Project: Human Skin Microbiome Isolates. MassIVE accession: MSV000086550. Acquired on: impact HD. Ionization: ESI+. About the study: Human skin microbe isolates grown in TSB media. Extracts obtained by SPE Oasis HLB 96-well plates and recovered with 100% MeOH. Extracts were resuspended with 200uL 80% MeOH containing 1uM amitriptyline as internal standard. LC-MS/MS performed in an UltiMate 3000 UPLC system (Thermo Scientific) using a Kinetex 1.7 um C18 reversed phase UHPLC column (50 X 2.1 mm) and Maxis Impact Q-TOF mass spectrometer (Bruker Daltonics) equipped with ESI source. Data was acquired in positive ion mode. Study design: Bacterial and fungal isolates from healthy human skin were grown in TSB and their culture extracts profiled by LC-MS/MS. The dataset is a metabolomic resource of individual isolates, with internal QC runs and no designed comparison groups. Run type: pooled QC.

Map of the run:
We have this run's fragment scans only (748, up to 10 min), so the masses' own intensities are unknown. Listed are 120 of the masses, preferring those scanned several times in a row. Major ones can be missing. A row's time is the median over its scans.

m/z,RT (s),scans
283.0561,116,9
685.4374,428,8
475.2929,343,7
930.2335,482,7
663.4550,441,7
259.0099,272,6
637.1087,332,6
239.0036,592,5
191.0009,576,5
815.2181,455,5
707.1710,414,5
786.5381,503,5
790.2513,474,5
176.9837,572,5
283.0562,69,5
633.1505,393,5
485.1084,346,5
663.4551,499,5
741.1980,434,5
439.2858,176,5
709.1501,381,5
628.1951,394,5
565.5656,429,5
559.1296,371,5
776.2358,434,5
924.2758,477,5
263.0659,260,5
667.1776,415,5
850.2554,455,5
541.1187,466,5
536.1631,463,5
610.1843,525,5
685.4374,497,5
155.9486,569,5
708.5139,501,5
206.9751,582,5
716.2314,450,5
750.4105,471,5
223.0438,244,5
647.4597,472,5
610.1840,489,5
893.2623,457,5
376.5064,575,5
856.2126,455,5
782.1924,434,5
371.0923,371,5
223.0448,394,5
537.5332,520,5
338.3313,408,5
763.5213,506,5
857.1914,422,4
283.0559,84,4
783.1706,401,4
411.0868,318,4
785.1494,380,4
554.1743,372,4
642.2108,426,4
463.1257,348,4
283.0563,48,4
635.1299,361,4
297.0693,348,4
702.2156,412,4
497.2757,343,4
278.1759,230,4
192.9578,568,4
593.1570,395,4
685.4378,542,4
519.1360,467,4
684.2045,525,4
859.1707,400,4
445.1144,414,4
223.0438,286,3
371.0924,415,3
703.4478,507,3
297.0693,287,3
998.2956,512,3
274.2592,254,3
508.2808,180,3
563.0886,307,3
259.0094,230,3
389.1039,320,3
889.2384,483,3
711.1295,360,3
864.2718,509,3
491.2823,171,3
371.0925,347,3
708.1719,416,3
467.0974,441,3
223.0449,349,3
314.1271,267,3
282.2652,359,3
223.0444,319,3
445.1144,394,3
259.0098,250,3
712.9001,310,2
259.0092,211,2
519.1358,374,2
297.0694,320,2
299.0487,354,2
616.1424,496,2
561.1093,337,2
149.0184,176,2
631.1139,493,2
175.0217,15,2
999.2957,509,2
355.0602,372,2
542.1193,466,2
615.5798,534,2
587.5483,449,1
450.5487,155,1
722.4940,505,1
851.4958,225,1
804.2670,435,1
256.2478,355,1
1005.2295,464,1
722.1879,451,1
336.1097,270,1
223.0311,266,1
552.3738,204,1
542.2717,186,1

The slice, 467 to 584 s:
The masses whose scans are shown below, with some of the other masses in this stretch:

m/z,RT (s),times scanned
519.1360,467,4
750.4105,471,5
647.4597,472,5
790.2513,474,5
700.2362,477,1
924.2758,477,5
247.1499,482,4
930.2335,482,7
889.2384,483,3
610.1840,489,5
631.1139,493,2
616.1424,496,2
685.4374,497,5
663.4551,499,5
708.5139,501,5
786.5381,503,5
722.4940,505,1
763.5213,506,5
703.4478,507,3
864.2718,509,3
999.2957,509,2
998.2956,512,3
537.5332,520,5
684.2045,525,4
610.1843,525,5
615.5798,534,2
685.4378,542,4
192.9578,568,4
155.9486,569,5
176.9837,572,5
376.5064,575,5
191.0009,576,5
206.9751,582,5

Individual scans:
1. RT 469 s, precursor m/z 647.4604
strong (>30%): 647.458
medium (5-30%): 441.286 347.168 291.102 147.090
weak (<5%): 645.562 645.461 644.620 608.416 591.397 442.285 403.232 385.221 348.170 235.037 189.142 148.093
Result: Composition C42H64O3P+; not identified further. This scan alone may not settle the call.

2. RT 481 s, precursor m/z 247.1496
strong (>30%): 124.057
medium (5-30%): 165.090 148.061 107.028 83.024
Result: No confident match or formula.

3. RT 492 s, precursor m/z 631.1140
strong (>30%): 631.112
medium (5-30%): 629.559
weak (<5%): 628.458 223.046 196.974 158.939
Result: Likely inorganic or metal-containing ion.

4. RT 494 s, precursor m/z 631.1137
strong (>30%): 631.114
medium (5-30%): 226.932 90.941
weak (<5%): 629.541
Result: Likely inorganic or metal-containing ion. This scan alone may not settle the call.

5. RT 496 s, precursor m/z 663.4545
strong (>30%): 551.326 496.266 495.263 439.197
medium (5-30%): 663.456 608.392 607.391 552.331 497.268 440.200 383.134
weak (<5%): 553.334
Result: Composition C42H64O4P+; not identified further. This scan alone may not settle the call.

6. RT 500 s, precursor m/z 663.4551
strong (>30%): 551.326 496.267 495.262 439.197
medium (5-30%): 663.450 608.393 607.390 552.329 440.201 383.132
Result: Composition C42H64O4P+; not identified further. This scan alone may not settle the call.

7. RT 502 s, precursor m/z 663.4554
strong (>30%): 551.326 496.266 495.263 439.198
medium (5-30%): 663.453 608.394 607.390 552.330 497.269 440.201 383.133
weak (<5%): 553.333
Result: Composition C42H64O4P+; not identified further. This scan alone may not settle the call.

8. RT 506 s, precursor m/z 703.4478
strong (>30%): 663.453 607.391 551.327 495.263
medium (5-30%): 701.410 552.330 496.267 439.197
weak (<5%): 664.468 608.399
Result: Best ion formula, uncertain: C42H65NaO5P+.
Assigned peaks:
- 495.263 C28H41NaO4P+
- 607.391 C38H56O4P+ loss of C4H9NaO

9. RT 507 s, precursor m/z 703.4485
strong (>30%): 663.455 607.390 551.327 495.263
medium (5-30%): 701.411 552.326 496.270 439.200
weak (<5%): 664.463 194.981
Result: Best ion formula, uncertain: C42H65NaO5P+.
Assigned peaks:
- 194.981 C6H5NaO4P+
- 439.200 C24H33NaO4P+
- 495.263 C28H41NaO4P+
- 663.455 C42H64O4P+ loss of HNaO

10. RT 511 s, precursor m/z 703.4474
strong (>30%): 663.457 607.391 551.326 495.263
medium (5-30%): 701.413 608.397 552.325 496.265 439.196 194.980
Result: Best ion formula, uncertain: C42H65NaO5P+.
Assigned peaks:
- 495.263 C28H41NaO4P+
- 551.326 C32H49NaO4P+ loss of C10H16O
- 607.391 C38H56O4P+ loss of C4H9NaO

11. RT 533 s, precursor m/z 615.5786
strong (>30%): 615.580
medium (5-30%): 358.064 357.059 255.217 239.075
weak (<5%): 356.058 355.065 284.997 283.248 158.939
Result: Best ion formula, uncertain: C38H76N2NaO2+. This scan alone may not settle the call.

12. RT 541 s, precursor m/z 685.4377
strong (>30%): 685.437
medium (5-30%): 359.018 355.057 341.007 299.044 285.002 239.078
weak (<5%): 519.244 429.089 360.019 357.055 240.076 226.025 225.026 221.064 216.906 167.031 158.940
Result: Best ion formula, uncertain: C42H63NaO4P+. This ion alone may not settle the call.

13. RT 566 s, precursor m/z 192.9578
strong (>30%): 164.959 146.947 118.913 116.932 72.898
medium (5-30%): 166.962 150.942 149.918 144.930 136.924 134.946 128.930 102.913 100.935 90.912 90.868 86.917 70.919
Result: Likely inorganic or metal-containing ion.

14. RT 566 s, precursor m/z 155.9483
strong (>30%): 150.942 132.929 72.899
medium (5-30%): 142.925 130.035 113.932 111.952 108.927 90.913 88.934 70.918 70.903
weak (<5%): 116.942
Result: Likely inorganic or metal-containing ion.

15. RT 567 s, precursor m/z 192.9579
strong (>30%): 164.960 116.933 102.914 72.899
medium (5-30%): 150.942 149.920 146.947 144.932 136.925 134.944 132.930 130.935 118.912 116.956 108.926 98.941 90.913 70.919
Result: Likely inorganic or metal-containing ion.

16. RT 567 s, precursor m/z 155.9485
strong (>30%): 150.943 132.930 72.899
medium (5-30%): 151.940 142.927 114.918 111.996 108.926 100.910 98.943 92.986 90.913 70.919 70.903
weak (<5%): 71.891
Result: Likely inorganic or metal-containing ion.

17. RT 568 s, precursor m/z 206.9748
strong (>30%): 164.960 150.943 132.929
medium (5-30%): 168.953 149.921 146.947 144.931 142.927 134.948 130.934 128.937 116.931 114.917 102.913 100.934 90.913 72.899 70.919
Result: Likely inorganic or metal-containing ion.

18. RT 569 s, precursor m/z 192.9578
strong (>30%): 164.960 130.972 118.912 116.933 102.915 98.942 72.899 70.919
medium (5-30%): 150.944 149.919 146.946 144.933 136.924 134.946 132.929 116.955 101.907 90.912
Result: Likely inorganic or metal-containing ion.

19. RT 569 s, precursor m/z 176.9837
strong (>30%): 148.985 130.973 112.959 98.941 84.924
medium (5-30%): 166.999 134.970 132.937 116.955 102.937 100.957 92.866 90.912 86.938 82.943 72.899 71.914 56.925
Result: Likely inorganic or metal-containing ion.

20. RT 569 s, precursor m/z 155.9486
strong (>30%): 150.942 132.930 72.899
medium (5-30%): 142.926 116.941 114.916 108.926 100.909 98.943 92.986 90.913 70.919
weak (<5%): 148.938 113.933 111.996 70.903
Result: Likely inorganic or metal-containing ion.

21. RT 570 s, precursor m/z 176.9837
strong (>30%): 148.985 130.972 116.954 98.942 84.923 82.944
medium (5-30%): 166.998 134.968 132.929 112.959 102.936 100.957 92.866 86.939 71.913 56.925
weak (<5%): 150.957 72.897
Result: Likely inorganic or metal-containing ion.

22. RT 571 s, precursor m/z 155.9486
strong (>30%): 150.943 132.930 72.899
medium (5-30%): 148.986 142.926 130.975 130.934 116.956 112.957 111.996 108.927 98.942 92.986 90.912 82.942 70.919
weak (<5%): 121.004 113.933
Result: Likely inorganic or metal-containing ion.

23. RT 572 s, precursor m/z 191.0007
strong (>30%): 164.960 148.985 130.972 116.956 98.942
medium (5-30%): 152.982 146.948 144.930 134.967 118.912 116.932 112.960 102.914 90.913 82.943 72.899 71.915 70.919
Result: Likely inorganic or metal-containing ion.

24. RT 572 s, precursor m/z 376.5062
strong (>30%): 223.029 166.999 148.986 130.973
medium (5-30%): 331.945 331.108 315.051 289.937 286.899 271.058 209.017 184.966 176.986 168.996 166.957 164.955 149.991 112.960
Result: Likely inorganic or metal-containing ion. This scan alone may not settle the call.

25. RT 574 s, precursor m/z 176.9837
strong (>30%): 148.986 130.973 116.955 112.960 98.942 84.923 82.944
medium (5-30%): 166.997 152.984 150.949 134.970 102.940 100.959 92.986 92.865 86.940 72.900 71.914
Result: Likely inorganic or metal-containing ion.

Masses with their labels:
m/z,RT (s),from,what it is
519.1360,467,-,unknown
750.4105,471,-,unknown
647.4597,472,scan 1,probably C42H64O3P+
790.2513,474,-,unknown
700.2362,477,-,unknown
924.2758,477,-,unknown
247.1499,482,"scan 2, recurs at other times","unknown (perhaps background, or a peak's tail)"
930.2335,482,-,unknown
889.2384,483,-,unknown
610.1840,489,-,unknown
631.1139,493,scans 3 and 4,probably an inorganic or metal-containing ion
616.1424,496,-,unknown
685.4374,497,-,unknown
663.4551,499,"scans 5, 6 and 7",probably C42H64O4P+
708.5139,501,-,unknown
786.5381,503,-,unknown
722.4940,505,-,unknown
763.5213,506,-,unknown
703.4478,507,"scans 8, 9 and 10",tentatively C42H65NaO5P+
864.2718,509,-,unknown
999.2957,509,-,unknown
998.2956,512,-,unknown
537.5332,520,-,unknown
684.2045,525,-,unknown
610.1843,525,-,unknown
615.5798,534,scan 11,tentatively C38H76N2NaO2+
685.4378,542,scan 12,tentatively C42H63NaO4P+
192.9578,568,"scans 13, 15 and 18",probably an inorganic or metal-containing ion
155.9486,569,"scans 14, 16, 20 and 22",probably an inorganic or metal-containing ion
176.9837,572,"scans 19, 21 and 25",probably an inorganic or metal-containing ion
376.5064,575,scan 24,probably an inorganic or metal-containing ion
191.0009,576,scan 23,probably an inorganic or metal-containing ion
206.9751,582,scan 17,probably an inorganic or metal-containing ion